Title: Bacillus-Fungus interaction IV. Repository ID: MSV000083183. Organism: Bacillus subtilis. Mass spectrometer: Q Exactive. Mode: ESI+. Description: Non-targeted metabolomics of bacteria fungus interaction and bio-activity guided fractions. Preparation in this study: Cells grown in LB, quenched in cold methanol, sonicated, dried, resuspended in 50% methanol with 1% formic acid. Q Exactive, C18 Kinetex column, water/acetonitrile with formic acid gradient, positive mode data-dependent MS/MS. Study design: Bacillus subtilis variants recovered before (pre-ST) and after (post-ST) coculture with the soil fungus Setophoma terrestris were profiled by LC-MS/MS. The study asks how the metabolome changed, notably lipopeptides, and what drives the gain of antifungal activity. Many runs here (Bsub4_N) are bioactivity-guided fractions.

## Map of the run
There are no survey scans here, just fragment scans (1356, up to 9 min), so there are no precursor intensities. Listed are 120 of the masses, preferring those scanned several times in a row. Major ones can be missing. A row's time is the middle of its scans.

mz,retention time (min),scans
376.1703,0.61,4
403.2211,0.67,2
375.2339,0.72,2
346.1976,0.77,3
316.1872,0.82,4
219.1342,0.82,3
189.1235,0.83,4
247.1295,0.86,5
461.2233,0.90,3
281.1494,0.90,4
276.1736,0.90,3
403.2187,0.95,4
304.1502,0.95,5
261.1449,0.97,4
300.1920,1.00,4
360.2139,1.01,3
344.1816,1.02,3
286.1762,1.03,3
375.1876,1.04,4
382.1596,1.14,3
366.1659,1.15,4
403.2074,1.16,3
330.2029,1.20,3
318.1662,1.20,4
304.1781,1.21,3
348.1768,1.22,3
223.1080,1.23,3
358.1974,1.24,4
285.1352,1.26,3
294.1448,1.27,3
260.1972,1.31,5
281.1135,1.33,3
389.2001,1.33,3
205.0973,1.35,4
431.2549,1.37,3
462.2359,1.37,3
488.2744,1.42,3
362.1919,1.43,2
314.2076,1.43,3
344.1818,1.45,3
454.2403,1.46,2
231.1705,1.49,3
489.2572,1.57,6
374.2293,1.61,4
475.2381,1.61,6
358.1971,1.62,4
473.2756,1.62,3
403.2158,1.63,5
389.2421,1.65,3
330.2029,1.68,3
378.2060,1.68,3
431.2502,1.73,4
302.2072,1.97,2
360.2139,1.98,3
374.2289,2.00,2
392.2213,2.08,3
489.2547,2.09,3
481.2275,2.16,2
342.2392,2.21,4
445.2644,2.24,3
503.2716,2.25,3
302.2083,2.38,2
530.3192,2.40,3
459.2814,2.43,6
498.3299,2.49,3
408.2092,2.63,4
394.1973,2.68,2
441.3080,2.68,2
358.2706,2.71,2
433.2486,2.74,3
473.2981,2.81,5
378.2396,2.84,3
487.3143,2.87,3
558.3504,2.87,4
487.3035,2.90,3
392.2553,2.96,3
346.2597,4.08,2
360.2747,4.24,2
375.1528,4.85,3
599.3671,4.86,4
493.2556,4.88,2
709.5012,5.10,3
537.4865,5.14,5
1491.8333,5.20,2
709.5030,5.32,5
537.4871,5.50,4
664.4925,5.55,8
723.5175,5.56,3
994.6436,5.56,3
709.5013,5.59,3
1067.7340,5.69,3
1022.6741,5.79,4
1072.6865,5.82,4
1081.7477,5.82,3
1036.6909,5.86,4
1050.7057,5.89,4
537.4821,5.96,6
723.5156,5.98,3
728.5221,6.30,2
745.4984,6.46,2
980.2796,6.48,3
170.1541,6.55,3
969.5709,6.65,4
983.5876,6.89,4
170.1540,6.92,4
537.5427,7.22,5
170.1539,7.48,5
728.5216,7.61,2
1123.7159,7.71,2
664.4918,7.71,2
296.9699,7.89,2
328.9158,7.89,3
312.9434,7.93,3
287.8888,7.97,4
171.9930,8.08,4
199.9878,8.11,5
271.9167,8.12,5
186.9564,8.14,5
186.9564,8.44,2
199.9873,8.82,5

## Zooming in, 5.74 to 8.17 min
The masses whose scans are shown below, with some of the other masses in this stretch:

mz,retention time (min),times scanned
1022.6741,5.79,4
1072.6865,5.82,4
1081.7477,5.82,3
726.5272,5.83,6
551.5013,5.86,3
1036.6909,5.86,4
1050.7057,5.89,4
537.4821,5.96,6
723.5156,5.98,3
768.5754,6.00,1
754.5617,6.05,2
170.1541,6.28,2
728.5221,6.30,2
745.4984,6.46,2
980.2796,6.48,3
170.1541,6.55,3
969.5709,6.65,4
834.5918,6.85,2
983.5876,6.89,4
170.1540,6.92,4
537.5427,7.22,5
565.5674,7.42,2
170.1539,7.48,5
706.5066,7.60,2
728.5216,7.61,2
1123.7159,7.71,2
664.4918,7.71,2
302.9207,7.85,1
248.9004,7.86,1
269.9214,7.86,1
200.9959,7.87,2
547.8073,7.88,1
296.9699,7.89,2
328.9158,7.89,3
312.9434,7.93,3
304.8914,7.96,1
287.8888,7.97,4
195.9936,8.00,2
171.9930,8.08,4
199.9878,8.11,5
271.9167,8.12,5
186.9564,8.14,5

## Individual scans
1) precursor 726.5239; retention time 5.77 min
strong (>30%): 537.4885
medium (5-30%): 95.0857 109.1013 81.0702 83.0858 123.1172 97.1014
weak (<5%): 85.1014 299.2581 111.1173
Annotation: Likely formula C37H73O10P ([M+NH4]+, ion C37H77NO10P+). Confidence 0.76.
Peak assignments: m/z 537.4885 C34H65O4+; m/z 299.2581 C18H35O3+; m/z 123.1172 C9H15+; m/z 109.1013 C8H13+; m/z 97.1014 C7H13+; m/z 95.0857 C7H11+; m/z 85.1014 C6H13+; m/z 83.0858 C6H11+; m/z 81.0702 C6H9+

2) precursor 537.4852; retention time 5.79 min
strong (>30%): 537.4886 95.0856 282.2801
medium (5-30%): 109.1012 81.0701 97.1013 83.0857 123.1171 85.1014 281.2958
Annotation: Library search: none. Formula: undetermined. Low-mass fragments fit 123.1171 C9H15+, 109.1012 C8H13+, 97.1013 C7H13+, 95.0856 C7H11+, 85.1014 C6H13+, 83.0857 C6H11+, 81.0701 C6H9+.

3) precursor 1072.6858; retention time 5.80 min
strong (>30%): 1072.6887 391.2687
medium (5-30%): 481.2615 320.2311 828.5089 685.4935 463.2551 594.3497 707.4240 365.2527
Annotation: Likely Surfactin D, CC(C)CCCCCCCCCCC1CC(=O)NC(CCC(=O)O)C(=O)NC(CC(C)C)C(=O)NC(CC(C)C)C(=O)NC(C(C)C)C(=O)NC(CC(=O)O)C(=O)NC(CC(C)C)C(=O)NC(CC(C)C)C(=O)O1 or a close isomer (C54H95N7O13, [M+Na]+). Confidence 0.88. Likely class: Peptidomimetics.
Structure candidates for C54H95N7O13 [M+Na]+, most likely first: Surfactin D, CC(C)CCCCCCCCCCC1CC(=O)NC(CCC(=O)O)C(=O)NC(CC(C)C)C(=O)NC(CC(C)C)C(=O)NC(C(C)C)C(=O)NC(CC(=O)O)C(=O)NC(CC(C)C)C(=O)NC(CC(C)C)C(=O)O1: 0.08; CCCC1NC(=O)C(CCC(=O)O)NC(=O)CC(CCCCCCCCCCCC(C)C)OC(=O)C(C(C)C)NC(=O)C(CC(C)C)NC(=O)C(CC(=O)O)NC(=O)C(CC(C)C)NC(=O)C(CC(C)C)NC1=O: 0.04; none of these: 0.88

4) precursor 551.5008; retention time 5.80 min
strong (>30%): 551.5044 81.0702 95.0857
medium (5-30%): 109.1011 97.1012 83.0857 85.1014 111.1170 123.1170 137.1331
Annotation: Tentative composition C35H67O4+.
Peak assignments: m/z 551.5044 C35H67O4+ (precursor); m/z 137.1331 C10H17+; m/z 123.1170 C9H15+; m/z 111.1170 C8H15+; m/z 109.1011 C8H13+; m/z 97.1012 C7H13+; m/z 95.0857 C7H11+; m/z 85.1014 C6H13+; m/z 83.0857 C6H11+; m/z 81.0702 C6H9+

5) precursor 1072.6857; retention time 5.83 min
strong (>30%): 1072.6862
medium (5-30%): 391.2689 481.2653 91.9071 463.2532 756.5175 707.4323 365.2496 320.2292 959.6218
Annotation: Likely formula C54H95N7O13 ([M+Na]+, ion C54H95N7NaO13+). Confidence 0.99. Likely class: Peptidomimetics.
Structure candidates for C54H95N7O13 [M+Na]+, most likely first: Surfactin D, CC(C)CCCCCCCCCCC1CC(=O)NC(CCC(=O)O)C(=O)NC(CC(C)C)C(=O)NC(CC(C)C)C(=O)NC(C(C)C)C(=O)NC(CC(=O)O)C(=O)NC(CC(C)C)C(=O)NC(CC(C)C)C(=O)O1: 0.26; CCCC1NC(=O)C(CCC(=O)O)NC(=O)CC(CCCCCCCCCCCC(C)C)OC(=O)C(C(C)C)NC(=O)C(CC(C)C)NC(=O)C(CC(=O)O)NC(=O)C(CC(C)C)NC(=O)C(CC(C)C)NC1=O: 0.11; CCCCCCCCCCCCCC1CC(=O)NC(CCC(=O)O)C(=O)NC(CC(C)C)C(=O)NC(CC(C)C)C(=O)NC(C(C)C)C(=O)NC(CC(=O)O)C(=O)NC(CC(C)C)C(=O)NC(CC(C)C)C(=O)O1 (in silico): 0.04; CCCCCCCCCCCCCC1CC(=O)NC(CCC(=O)O)C(=O)NC(CC(C)C)C(=O)NC(CC(C)C)C(=O)NC(C(C)C)C(=O)NC(CC(=O)O)C(=O)NC(CC(C)C)C(=O)NC(C(C)CC)C(=O)O1 (in silico): 0.03; CCC(C)C1NC(=O)C(CC(C)C)NC(=O)C(CC(=O)O)NC(=O)C(C(C)C)NC(=O)C(CC(C)C)NC(=O)C(CC(C)C)NC(=O)C(CCC(=O)O)NC(=O)CC(CCCCCCCCCCC(C)C)OC1=O (in silico): 0.03; none of these: 0.53

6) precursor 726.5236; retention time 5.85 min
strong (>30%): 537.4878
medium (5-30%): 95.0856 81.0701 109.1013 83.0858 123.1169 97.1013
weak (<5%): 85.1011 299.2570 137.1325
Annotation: Likely formula C37H73O10P ([M+NH4]+, ion C37H77NO10P+). Confidence 0.76.
Peak assignments: m/z 537.4878 C34H65O4+; m/z 299.2570 C18H35O3+; m/z 123.1169 C9H15+; m/z 109.1013 C8H13+; m/z 97.1013 C7H13+; m/z 95.0856 C7H11+; m/z 85.1011 C6H13+; m/z 83.0858 C6H11+; m/z 81.0701 C6H9+

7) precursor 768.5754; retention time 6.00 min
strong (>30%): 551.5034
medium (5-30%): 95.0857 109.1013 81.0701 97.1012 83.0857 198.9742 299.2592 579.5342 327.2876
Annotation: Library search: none. Formula: undetermined. Low-mass fragments fit 109.1013 C8H13+, 97.1012 C7H13+, 95.0857 C7H11+, 83.0857 C6H11+, 81.0701 C6H9+.

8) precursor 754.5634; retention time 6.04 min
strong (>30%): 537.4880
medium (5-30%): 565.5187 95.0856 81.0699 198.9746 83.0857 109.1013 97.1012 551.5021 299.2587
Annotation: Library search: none. Formula candidates: C46H76NO7+ 0.50. Top candidate: [M+H]+ of C46H75NO7. Assuming C46H76NO7+: peaks explained: 565.5187 C36H69O4+, 551.5021 C35H67O4+, 537.4880 C34H65O4+, 299.2587 C18H35O3+, 109.1013 C8H13+, 97.1012 C7H13+, 95.0856 C7H11+, 83.0857 C6H11+, 81.0699 C6H9+.

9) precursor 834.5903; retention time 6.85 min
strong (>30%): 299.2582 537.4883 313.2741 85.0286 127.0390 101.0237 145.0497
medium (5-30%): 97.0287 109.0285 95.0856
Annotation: Tentative composition C44H84NO13+. Confidence 0.61.
Peak assignments: m/z 537.4883 C34H65O4+; m/z 313.2741 C19H37O3+; m/z 299.2582 C18H35O3+; m/z 145.0497 C6H9O4+; m/z 127.0390 C6H7O3+; m/z 109.0285 C6H5O2+; m/z 101.0237 C4H5O3+; m/z 97.0287 C5H5O2+; m/z 95.0856 C7H11+; m/z 85.0286 C4H5O2+

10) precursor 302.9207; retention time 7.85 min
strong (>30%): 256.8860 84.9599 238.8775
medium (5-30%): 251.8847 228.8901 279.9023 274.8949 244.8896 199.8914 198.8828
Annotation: Likely inorganic or metal-containing ion. Confidence 0.80.

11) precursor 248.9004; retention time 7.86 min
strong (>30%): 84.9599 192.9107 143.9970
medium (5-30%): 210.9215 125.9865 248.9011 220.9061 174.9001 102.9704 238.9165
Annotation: Likely inorganic or metal-containing ion. Confidence 0.80.

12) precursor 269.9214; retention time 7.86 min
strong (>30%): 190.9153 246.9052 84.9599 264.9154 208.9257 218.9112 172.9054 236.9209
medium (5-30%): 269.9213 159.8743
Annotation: Likely inorganic or metal-containing ion. Confidence 0.80.

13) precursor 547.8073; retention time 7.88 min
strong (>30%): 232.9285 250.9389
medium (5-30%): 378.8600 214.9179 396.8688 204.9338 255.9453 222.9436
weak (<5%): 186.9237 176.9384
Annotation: Likely inorganic or metal-containing ion. Confidence 0.80.

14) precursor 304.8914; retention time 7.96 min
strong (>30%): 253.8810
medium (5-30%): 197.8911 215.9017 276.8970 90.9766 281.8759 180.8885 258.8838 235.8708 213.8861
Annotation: Likely inorganic or metal-containing ion. Confidence 0.80.

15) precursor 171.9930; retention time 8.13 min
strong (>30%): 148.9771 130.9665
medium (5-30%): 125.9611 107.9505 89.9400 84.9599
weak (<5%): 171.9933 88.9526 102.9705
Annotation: Likely inorganic or metal-containing ion. Confidence 0.80.

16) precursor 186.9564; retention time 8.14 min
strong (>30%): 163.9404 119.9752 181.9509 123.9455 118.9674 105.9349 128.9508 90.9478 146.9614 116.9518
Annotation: Likely inorganic or metal-containing ion. Confidence 0.80.

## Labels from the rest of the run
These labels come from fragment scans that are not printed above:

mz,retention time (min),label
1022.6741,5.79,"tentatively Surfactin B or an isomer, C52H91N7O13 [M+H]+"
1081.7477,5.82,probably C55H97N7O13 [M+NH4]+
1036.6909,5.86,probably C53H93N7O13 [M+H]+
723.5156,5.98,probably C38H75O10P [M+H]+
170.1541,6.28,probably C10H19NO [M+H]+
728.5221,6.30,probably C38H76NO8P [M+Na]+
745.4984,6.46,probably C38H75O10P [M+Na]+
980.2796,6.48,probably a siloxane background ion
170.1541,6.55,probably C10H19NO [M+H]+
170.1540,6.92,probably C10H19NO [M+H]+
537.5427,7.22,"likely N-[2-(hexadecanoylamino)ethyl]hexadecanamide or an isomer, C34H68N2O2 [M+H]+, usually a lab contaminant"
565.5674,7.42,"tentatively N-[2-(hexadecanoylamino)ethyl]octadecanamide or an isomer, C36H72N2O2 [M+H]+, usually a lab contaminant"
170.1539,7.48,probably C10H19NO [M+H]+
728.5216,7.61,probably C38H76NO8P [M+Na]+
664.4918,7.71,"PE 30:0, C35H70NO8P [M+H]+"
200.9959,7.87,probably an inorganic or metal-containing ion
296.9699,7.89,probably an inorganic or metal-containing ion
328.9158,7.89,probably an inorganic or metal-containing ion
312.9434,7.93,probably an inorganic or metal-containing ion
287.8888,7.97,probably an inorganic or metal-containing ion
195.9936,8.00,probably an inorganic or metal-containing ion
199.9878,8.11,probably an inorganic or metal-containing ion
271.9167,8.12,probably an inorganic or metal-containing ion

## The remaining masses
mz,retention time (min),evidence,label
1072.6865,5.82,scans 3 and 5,"likely Surfactin D or an isomer, C54H95N7O13 [M+Na]+"
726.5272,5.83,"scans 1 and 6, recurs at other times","probably C37H73O10P [M+NH4]+ (perhaps background, or a peak's tail)"
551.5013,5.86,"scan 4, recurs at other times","tentatively C35H67O4+ (perhaps background, or a peak's tail)"
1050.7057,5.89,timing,probably [M+H]+ of the molecule that gives 1072.6865 (likely Surfactin D or an isomer)
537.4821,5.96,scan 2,unknown
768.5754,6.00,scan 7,unknown
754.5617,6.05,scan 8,unknown
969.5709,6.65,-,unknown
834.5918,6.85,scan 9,tentatively C44H84NO13+
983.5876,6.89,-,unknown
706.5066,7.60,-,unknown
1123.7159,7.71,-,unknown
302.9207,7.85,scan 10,probably an inorganic or metal-containing ion
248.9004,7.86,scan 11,probably an inorganic or metal-containing ion
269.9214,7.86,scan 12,probably an inorganic or metal-containing ion
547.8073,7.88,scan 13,probably an inorganic or metal-containing ion
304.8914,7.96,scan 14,probably an inorganic or metal-containing ion
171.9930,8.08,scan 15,probably an inorganic or metal-containing ion
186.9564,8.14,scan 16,probably an inorganic or metal-containing ion

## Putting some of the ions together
- At 5.82 min, 2 masses probably come from one molecule, likely Surfactin D or an isomer (C54H95N7O13): 1072.6865 [M+Na]+ and 1050.7057 [M+H]+.